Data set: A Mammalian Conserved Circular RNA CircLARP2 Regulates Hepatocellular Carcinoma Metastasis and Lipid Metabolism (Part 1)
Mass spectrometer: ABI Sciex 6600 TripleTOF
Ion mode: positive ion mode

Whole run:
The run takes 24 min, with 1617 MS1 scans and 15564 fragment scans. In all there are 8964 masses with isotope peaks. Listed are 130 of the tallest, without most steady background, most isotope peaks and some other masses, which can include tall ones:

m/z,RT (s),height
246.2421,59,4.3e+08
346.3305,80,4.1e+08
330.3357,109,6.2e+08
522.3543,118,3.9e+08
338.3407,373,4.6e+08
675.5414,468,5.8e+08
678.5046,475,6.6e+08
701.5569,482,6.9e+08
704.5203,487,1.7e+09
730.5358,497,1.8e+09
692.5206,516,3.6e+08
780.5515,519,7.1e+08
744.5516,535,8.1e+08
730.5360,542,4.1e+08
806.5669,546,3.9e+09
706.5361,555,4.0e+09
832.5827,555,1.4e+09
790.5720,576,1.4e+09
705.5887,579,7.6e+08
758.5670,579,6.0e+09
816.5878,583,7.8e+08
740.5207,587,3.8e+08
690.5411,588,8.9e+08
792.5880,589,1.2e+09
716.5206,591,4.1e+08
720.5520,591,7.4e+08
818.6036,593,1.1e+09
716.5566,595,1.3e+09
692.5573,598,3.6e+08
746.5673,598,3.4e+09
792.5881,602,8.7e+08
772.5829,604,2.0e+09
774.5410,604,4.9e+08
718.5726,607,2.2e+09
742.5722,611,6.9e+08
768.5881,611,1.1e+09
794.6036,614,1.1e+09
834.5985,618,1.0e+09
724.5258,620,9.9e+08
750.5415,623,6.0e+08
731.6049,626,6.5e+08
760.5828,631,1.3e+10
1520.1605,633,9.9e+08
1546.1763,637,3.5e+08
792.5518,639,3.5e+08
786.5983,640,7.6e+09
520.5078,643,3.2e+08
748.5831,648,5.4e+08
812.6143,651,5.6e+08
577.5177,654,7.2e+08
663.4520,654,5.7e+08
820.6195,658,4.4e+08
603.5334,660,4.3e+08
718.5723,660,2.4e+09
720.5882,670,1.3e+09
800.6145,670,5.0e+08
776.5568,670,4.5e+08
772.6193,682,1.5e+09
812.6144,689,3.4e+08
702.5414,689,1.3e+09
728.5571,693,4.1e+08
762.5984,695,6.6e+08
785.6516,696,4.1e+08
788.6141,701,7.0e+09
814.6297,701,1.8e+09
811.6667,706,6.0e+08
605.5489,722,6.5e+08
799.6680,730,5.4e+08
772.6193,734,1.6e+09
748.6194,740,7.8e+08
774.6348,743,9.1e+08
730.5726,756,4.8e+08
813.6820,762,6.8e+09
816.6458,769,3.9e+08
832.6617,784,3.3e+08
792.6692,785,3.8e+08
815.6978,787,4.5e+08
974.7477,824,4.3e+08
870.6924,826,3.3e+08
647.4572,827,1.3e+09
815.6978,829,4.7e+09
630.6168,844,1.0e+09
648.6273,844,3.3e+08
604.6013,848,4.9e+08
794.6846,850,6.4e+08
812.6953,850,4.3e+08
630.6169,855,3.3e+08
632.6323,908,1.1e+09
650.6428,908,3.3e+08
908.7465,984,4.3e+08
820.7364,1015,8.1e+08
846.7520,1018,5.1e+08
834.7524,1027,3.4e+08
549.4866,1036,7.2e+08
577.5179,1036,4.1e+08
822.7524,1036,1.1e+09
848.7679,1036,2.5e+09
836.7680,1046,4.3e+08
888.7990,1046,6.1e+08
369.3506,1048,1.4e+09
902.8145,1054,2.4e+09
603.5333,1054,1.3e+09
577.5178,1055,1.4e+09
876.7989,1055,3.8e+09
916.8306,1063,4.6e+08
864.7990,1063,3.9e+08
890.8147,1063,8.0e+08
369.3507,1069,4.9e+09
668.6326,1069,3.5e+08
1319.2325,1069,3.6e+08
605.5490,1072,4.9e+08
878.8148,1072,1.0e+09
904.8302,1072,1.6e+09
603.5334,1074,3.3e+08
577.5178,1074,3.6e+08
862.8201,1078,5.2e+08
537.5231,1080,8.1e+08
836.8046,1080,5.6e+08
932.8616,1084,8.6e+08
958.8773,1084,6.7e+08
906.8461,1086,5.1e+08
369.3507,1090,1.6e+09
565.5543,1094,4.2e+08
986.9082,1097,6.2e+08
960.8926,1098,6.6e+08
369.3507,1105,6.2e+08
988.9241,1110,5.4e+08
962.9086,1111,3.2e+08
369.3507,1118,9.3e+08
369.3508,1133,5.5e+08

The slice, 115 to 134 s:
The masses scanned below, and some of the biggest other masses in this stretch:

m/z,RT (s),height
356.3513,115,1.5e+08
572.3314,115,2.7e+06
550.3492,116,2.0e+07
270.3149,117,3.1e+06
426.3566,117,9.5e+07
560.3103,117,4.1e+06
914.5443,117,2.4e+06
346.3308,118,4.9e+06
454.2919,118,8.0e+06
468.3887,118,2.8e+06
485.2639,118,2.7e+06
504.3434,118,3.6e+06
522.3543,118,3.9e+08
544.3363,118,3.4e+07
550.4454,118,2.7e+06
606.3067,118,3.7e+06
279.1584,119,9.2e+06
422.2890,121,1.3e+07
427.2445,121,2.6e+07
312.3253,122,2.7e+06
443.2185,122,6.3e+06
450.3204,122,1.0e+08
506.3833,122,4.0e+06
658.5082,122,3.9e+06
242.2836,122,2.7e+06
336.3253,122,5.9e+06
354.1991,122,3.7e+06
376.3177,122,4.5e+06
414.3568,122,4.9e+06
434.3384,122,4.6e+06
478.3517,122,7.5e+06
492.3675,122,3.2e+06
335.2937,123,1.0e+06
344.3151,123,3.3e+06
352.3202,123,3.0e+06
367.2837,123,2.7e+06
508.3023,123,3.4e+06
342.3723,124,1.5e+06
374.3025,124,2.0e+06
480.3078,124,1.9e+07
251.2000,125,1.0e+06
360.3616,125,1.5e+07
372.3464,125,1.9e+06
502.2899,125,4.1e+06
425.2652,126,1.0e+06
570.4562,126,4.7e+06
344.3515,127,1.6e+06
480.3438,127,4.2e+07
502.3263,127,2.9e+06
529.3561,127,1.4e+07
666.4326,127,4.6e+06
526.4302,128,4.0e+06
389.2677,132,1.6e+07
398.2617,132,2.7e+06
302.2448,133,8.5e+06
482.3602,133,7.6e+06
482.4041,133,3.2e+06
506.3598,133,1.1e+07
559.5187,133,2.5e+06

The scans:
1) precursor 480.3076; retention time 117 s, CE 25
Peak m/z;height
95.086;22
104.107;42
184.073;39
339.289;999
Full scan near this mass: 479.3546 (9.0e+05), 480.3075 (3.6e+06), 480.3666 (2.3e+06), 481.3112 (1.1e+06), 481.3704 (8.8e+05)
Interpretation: LPE 18:1, C23H46NO7P, [M+H]+; lysophosphatidylethanolamine by its class-specific fragments.
Peak formulas, by exact mass:
339.289 = C21H39O3+

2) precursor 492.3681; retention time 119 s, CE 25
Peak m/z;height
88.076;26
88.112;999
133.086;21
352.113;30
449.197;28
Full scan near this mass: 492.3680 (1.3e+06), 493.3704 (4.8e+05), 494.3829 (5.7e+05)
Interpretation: By mass alone: 88.112 C5H14N+. Tentative formulas, best first: C29H50NO5+, score 0.71. If right, neutral C29H49NO5, [M+H]+. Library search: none.

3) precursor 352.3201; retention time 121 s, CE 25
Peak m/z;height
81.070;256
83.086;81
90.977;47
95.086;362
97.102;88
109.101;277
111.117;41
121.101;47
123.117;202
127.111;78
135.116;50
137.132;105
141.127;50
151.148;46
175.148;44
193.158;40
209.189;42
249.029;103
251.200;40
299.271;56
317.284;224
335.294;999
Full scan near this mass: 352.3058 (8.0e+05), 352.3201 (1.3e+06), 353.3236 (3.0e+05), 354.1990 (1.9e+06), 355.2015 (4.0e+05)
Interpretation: C22H42NO2+; most likely C22H38O2 as [M+NH4]+. No structure assigned. Likely class: Fatty Acyls.
Peak formulas, by exact mass:
81.070 = C6H9+
83.086 = C6H11+
95.086 = C7H11+
97.102 = C7H13+
109.101 = C8H13+
111.117 = C8H15+
121.101 = C9H13+
123.117 = C9H15+
127.111 = C8H15O+
135.116 = C10H15+
137.132 = C10H17+
141.127 = C9H17O+
151.148 = C11H19+
175.148 = C13H19+
193.158 = C13H21O+
209.189 = C14H25O+
317.284 = C22H37O+ (H2O + NH3 lost)
335.294 = C22H39O2+ (NH3 lost)

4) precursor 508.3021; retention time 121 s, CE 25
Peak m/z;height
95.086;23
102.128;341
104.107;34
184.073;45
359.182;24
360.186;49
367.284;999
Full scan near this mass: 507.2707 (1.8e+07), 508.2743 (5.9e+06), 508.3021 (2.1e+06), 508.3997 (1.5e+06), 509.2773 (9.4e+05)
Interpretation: Tentatively the lipid PE 19:1 (C24H46NO8P, [M+H]+). The spectrum may be mixed.
Peak formulas, by exact mass:
102.128 = C6H16N+
184.073 = C5H15NO4P+
367.284 = C22H39O4+

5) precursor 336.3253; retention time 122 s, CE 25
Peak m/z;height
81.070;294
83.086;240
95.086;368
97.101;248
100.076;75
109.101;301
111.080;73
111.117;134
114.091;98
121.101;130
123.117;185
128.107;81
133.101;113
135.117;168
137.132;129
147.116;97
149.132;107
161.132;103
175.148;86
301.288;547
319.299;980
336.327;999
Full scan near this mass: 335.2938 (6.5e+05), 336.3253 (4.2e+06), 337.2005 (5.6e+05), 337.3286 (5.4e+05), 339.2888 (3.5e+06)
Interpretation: Ion formula C22H42NO+; adduct and structure open.
Peak formulas, by exact mass:
81.070 = C6H9+
83.086 = C6H11+
95.086 = C7H11+
97.101 = C7H13+
100.076 = C5H10NO+
109.101 = C8H13+
111.080 = C7H11O+
111.117 = C8H15+
114.091 = C6H12NO+
121.101 = C9H13+
123.117 = C9H15+
128.107 = C7H14NO+
133.101 = C10H13+
135.117 = C10H15+
137.132 = C10H17+
147.116 = C11H15+
149.132 = C11H17+
161.132 = C12H17+
175.148 = C13H19+
301.288 = C22H37+ (H2O + NH3 lost)
319.299 = C22H39O+ (NH3 lost)
336.327 = C22H42NO+ (precursor)

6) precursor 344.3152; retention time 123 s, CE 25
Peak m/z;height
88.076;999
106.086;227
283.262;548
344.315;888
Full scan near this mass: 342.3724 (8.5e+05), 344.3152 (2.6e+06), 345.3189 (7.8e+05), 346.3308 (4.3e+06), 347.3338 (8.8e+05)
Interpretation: Tentatively N,N-bis(2-hydroxyethyl)hexadecanamide, CCCCCCCCCCCCCCCC(=O)N(CCO)CCO or a related isomer (C20H41NO3, [M+H]+).
Peak formulas, by exact mass:
88.076 = C4H10NO+
106.086 = C4H12NO2+
283.262 = C18H35O2+ (C2H7NO lost)
344.315 = C20H42NO3+ (precursor)

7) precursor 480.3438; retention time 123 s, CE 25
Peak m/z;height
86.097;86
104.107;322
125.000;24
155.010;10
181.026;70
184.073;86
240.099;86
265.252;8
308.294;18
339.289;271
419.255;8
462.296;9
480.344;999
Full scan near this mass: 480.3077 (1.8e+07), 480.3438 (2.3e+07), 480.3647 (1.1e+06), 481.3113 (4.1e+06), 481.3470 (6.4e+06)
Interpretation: C24H51NO6P+; most likely C24H50NO6P as [M+H]+. No structure assigned. Likely class: Glycerophospholipids.
Peak formulas, by exact mass:
86.097 = C5H12N+
104.107 = C5H14NO+
125.000 = C2H6O4P+
181.026 = C5H10O5P+
184.073 = C5H15NO4P+
240.099 = C8H19NO5P+
308.294 = C20H38NO+
339.289 = C21H39O3+
480.344 = C24H51NO6P+ (precursor)

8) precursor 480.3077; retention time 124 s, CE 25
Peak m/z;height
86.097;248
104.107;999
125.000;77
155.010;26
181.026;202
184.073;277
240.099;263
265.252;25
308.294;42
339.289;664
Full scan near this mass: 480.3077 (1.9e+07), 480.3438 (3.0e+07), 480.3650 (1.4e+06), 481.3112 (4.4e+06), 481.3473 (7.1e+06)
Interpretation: Ion formula C23H47NO7P+; adduct and structure open. Likely class: Glycerophospholipids.
Peak formulas, by exact mass:
86.097 = C5H12N+
104.107 = C5H14NO+
125.000 = C2H6O4P+
181.026 = C5H10O5P+
184.073 = C5H15NO4P+
240.099 = C8H19NO5P+
308.294 = C20H38NO+
339.289 = C21H39O3+

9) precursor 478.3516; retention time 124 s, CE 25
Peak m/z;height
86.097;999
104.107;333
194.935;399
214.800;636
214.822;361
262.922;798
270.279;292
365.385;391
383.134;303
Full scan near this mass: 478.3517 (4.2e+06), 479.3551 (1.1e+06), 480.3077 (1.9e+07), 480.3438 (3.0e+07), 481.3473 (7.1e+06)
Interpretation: Best ion formula, uncertain: C28H48NO5+.

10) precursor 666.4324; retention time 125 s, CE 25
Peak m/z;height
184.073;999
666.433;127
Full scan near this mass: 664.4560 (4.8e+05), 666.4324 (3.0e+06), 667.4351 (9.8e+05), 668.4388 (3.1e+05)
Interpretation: Ion formula C33H65NO10P+; adduct and structure open. Likely class: Glycerophospholipids.
Peak formulas, by exact mass:
184.073 = C5H15NO4P+
666.433 = C33H65NO10P+ (precursor)

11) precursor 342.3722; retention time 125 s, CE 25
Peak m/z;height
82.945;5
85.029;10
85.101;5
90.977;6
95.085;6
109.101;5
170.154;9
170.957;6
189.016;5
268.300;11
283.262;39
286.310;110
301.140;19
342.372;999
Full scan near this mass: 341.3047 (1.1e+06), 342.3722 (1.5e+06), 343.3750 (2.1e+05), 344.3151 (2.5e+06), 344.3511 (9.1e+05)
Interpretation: Best ion formula, uncertain: C22H48NO+.
Peak formulas, by exact mass:
85.101 = C6H13+
95.085 = C7H11+
109.101 = C8H13+
268.300 = C18H38N+ (C4H10O lost)
286.310 = C18H40NO+ (C4H8 lost)
342.372 = C22H48NO+ (precursor)

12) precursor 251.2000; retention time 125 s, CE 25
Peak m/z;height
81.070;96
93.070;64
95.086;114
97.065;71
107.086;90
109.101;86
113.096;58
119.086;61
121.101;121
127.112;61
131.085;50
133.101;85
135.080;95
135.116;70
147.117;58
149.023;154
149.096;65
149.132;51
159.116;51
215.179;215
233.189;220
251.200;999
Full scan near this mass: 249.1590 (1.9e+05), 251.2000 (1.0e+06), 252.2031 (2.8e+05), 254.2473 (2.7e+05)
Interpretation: Ion formula C16H27O2+; adduct and structure open.
Peak formulas, by exact mass:
81.070 = C6H9+
93.070 = C7H9+
95.086 = C7H11+
97.065 = C6H9O+
107.086 = C8H11+
109.101 = C8H13+
113.096 = C7H13O+
119.086 = C9H11+
121.101 = C9H13+
127.112 = C8H15O+
131.085 = C10H11+
133.101 = C10H13+
135.080 = C9H11O+
135.116 = C10H15+
147.117 = C11H15+
149.096 = C10H13O+
149.132 = C11H17+
215.179 = C16H23+ (2 H2O lost)
233.189 = C16H25O+ (H2O lost)
251.200 = C16H27O2+ (precursor)

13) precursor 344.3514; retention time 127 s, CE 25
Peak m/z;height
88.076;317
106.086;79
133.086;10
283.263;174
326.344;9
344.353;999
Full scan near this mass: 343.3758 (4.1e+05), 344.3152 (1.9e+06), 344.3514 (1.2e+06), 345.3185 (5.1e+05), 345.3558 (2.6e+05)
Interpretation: Ion formula C21H46NO2+; adduct and structure open.

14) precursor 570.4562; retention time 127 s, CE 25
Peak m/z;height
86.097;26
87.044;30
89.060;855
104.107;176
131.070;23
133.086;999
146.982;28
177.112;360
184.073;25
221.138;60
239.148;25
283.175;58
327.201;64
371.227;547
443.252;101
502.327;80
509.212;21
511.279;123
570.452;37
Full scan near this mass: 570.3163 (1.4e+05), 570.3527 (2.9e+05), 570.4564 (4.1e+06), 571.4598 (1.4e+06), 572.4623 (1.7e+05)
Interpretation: C29H64NO9+; most likely C29H60O9 as [M+NH4]+. No structure assigned. Likely class: Organooxygen compounds.
Possible structures for C29H60O9 [M+NH4]+ (probability):
CCCCCCCCCCCC(C)OCCOCCOCCOCCOCCOCCOCCOCCO (0.26)
CCCCCCCCCCCCCOCCOCCOCCOCCOCCOCCOCCOCCO (0.14)
CCCCCCCCCCC(CC)OCCOCCOCCOCCOCCOCCOCCOCCO (in silico) (0.04)
CCCCCCC(CCCCCC)OCCOCCOCCOCCOCCOCCOCCOCCO (in silico) (0.03)
none of these (0.53)
Peak formulas, by exact mass:
89.060 = C4H9O2+
133.086 = C6H13O3+
177.112 = C8H17O4+
221.138 = C10H21O5+
283.175 = C12H27O7+
327.201 = C14H31O8+
371.227 = C16H35O9+
570.452 = C29H64NO9+ (precursor)

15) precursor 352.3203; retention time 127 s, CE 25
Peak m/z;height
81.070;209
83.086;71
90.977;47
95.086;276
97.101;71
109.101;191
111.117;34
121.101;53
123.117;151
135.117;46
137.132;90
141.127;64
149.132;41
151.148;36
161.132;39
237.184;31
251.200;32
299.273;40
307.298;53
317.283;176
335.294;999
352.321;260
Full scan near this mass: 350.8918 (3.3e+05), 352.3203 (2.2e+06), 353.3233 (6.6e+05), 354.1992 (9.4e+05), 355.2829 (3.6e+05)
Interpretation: Ion formula C22H42NO2+; adduct and structure open.
Peak formulas, by exact mass:
81.070 = C6H9+
83.086 = C6H11+
95.086 = C7H11+
97.101 = C7H13+
109.101 = C8H13+
121.101 = C9H13+
123.117 = C9H15+
135.117 = C10H15+
137.132 = C10H17+
141.127 = C9H17O+
149.132 = C11H17+
317.283 = C22H37O+ (H2O + NH3 lost)
335.294 = C22H39O2+ (NH3 lost)
352.321 = C22H42NO2+ (precursor)

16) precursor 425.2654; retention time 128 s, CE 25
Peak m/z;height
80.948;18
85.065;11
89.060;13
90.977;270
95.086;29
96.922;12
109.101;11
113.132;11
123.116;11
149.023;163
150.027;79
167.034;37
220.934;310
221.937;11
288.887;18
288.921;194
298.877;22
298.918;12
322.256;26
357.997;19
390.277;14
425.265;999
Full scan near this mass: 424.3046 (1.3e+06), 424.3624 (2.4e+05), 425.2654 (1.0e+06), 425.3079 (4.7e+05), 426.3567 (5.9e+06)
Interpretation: By mass alone: 149.023 C8H5O3+, 95.086 C7H11+. Possible markers: 149.023 (phthalate). Formula: undetermined. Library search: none.

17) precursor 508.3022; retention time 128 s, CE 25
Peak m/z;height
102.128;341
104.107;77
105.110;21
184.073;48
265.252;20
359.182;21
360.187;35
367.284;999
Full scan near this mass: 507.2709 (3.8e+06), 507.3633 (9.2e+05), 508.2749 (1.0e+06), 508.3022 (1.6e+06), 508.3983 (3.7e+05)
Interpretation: Tentatively the lipid PE 19:1 (C24H46NO8P, [M+H]+).
Peak formulas, by exact mass:
102.128 = C6H16N+
104.107 = C5H14NO+
184.073 = C5H15NO4P+
367.284 = C22H39O4+

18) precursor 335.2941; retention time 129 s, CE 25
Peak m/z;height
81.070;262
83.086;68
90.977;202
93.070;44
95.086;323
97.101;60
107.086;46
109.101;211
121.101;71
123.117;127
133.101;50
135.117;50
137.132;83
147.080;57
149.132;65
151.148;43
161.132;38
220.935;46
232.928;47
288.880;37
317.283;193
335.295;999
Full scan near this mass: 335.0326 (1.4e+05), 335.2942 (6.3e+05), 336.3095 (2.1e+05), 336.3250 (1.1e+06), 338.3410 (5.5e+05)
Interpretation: Appears at about the same time as scan 3, and the two masses fit one molecule, C22H38O2, as [M+NH4]+ there and [M+H]+ here. The ion is then C22H39O2+.
Peak formulas, by exact mass:
81.070 = C6H9+
83.086 = C6H11+
93.070 = C7H9+
95.086 = C7H11+
97.101 = C7H13+
107.086 = C8H11+
109.101 = C8H13+
121.101 = C9H13+
123.117 = C9H15+
133.101 = C10H13+
135.117 = C10H15+
137.132 = C10H17+
147.080 = C10H11O+
149.132 = C11H17+
151.148 = C11H19+
161.132 = C12H17+
317.283 = C22H37O+ (H2O lost)
335.295 = C22H39O2+ (precursor)

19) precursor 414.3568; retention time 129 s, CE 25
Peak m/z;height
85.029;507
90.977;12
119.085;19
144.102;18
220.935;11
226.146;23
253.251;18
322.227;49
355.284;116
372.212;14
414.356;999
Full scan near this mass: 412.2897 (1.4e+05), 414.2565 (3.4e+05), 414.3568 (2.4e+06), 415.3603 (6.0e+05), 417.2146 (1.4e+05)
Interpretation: CAR 17:0, C24H47NO4, [M+H]+; acylcarnitine by its class-specific fragments.
Peak formulas, by exact mass:
85.029 = C4H5O2+
355.284 = C21H39O4+ (C3H9N lost)
414.356 = C24H48NO4+ (precursor)

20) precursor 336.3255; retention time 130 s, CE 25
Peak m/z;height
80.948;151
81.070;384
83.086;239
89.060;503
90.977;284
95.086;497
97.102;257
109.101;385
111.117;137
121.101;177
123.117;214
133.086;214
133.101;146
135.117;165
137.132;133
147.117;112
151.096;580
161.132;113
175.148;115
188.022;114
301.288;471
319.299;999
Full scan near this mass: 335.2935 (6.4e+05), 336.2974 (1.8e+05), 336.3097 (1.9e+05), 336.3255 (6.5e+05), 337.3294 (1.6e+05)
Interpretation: Losses from the precursor: NH3 to 319.299. By mass alone: 137.132 C10H17+, 135.117 C10H15+, 133.101 C10H13+, 133.086 C6H13O3+, 123.117 C9H15+, 121.101 C9H13+, 111.117 C8H15+, 109.101 C8H13+, 97.102 C7H13+, 95.086 C7H11+, 89.060 C4H9O2+, 83.086 C6H11+, 81.070 C6H9+. Possible markers: 133.086 (polyethylene glycol unit), 89.060 (polyethylene glycol unit). Formula: undetermined. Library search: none.

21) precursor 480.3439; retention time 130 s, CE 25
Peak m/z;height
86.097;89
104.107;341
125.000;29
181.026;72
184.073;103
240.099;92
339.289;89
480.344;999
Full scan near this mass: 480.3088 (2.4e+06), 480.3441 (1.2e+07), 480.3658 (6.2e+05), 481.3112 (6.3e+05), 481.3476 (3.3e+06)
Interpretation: C24H51NO6P+; most likely C24H50NO6P as [M+H]+. No structure assigned.
Peak formulas, by exact mass:
86.097 = C5H12N+
104.107 = C5H14NO+
125.000 = C2H6O4P+
181.026 = C5H10O5P+
184.073 = C5H15NO4P+
240.099 = C8H19NO5P+
339.289 = C21H39O3+
480.344 = C24H51NO6P+ (precursor)

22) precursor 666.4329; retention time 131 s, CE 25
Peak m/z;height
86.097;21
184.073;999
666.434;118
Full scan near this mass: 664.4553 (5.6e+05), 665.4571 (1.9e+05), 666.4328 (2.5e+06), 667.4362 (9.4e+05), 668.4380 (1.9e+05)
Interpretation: Ion formula C33H65NO10P+; adduct and structure open. Likely class: Glycerophospholipids.
Peak formulas, by exact mass:
184.073 = C5H15NO4P+
666.434 = C33H65NO10P+ (precursor)

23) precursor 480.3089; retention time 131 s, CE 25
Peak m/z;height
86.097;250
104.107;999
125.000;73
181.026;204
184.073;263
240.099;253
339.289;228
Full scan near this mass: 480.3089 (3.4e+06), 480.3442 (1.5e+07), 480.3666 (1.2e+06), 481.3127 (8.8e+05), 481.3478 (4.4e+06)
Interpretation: Best ion formula, uncertain: C23H47NO7P+. Likely class: Glycerophospholipids. This scan alone may not settle the call. The spectrum may be mixed.
Peak formulas, by exact mass:
86.097 = C5H12N+
104.107 = C5H14NO+
125.000 = C2H6O4P+
181.026 = C5H10O5P+
184.073 = C5H15NO4P+
240.099 = C8H19NO5P+
339.289 = C21H39O3+

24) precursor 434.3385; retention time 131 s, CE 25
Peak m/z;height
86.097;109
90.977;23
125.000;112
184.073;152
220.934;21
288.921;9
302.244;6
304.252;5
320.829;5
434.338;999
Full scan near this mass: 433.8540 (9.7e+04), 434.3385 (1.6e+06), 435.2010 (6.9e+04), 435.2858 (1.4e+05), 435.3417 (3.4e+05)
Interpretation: C23H49NO4P+; most likely C23H48NO4P as [M+H]+. No structure assigned. Likely class: Organonitrogen compounds.
Peak formulas, by exact mass:
86.097 = C5H12N+
125.000 = C2H6O4P+
184.073 = C5H15NO4P+
434.338 = C23H49NO4P+ (precursor)

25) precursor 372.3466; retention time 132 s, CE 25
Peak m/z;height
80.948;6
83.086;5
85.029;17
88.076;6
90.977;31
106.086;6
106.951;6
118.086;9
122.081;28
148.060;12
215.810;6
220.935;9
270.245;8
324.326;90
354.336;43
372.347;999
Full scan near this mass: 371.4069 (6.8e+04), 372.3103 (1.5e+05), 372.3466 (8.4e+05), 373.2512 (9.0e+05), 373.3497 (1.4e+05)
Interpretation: Tentatively N,N-bis(2-hydroxyethyl)octadec-9-en-1-amine oxide, CCCCCCCCC=CCCCCCCCC[N+]([O-])(CCO)CCO or a related isomer (C22H45NO3, [M+H]+).
Peak formulas, by exact mass:
83.086 = C6H11+
85.029 = C4H5O2+
88.076 = C4H10NO+
106.086 = C4H12NO2+
118.086 = C5H12NO2+
122.081 = C4H12NO3+
324.326 = C21H42NO+ (CH4O2 lost)
354.336 = C22H44NO2+ (H2O lost)
372.347 = C22H46NO3+ (precursor)

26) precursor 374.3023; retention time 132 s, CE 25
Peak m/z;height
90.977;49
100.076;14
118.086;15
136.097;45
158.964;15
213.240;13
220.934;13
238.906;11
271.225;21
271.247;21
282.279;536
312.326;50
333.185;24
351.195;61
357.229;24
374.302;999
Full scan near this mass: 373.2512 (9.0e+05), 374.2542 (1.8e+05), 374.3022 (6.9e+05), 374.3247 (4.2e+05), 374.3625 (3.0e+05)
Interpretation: Comes out with scan 15, and together they fit one molecule, C22H41NO2, as [M+H]+ there and [M+Na]+ here. The ion is then C22H41NNaO2+.
Peak formulas, by exact mass:
282.279 = C18H36NO+ (C4H5NaO lost)
374.302 = C22H41NNaO2+ (precursor)

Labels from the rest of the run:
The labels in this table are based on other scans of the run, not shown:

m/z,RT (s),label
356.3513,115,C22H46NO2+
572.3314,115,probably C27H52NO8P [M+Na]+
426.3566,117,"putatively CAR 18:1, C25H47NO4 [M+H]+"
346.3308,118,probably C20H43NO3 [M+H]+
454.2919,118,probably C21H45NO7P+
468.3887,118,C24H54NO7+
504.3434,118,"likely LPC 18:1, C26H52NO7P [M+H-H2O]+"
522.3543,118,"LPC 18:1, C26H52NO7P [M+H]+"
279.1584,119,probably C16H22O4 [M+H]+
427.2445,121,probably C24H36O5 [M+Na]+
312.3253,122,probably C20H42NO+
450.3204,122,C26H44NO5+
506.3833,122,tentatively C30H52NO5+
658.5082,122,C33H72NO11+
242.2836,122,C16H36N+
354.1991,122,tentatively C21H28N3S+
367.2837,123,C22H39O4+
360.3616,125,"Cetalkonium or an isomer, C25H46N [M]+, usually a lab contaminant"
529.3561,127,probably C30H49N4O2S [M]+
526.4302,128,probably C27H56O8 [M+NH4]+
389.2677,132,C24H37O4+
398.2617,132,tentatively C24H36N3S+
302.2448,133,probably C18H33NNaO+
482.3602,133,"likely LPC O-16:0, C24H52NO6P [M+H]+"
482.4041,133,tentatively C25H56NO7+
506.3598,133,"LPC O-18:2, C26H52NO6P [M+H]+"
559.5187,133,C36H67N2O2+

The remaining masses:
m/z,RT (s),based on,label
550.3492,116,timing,probably [M+H]+ of the molecule that gives 572.3314 (C27H52NO8P)
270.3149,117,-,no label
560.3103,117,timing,probably [M+K]+ of the molecule that gives 522.3543 (LPC 18:1)
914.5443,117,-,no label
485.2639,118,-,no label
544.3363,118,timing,probably [M+Na]+ of the molecule that gives 522.3543 (LPC 18:1)
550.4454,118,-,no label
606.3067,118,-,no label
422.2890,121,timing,probably [M+NH4]+ of the molecule that gives 427.2445 (C24H36O5)
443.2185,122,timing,probably [M+K]+ of the molecule that gives 427.2445 (C24H36O5)
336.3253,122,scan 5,C22H42NO+
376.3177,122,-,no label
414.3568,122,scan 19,"CAR 17:0, C24H47NO4 [M+H]+"
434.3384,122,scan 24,probably C23H48NO4P [M+H]+
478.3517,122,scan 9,tentatively C28H48NO5+
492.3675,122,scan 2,no label
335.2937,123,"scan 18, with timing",probably [M+H]+ of the molecule that gives 352.3202 (C22H38O2)
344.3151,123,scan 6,"tentatively N,N-bis(2-hydroxyethyl)hexadecanamide or an isomer, C20H41NO3 [M+H]+, usually a lab contaminant"
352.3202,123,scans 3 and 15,probably C22H38O2 [M+NH4]+
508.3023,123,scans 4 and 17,"tentatively PE 19:1, C24H46NO8P [M+H]+ (the spectrum may be mixed)"
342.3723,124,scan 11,tentatively C22H48NO+
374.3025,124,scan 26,probably C22H41NNaO2+
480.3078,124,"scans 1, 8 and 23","LPE 18:1, C23H46NO7P [M+H]+"
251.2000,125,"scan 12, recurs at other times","C16H27O2+ (perhaps background, or a peak's tail)"
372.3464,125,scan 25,"tentatively N,N-bis(2-hydroxyethyl)octadec-9-en-1-amine oxide or an isomer, C22H45NO3 [M+H]+, usually a lab contaminant"
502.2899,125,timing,probably [M+Na]+ of the molecule that gives 480.3078 (LPE 18:1)
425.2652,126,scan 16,no label
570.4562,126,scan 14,probably C29H60O9 [M+NH4]+
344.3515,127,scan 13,C21H46NO2+
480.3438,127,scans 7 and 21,probably C24H50NO6P [M+H]+
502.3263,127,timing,probably [M+Na]+ of the molecule that gives 480.3438 (C24H50NO6P)
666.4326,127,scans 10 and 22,C33H65NO10P+

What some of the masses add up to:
- At 115 s, 2 masses probably come from one molecule, C27H52NO8P: 572.3314 [M+Na]+ and 550.3492 [M+H]+.
- At 118 s, 3 masses probably come from one molecule, LPC 18:1 (C26H52NO7P): 522.3543 [M+H]+, 544.3363 [M+Na]+ and 560.3103 [M+K]+.
- At 121 s, 3 masses probably come from one molecule, C24H36O5: 427.2445 [M+Na]+, 422.2890 [M+NH4]+ and 443.2185 [M+K]+.
- At 123 s, 2 masses probably come from one molecule, C22H38O2: 352.3202 [M+NH4]+ and 335.2937 [M+H]+.
- At 124 s, 2 masses probably come from one molecule, LPE 18:1 (C23H46NO7P): 480.3078 [M+H]+ and 502.2899 [M+Na]+.
- At 127 s, 2 masses probably come from one molecule, C24H50NO6P: 480.3438 [M+H]+ and 502.3263 [M+Na]+.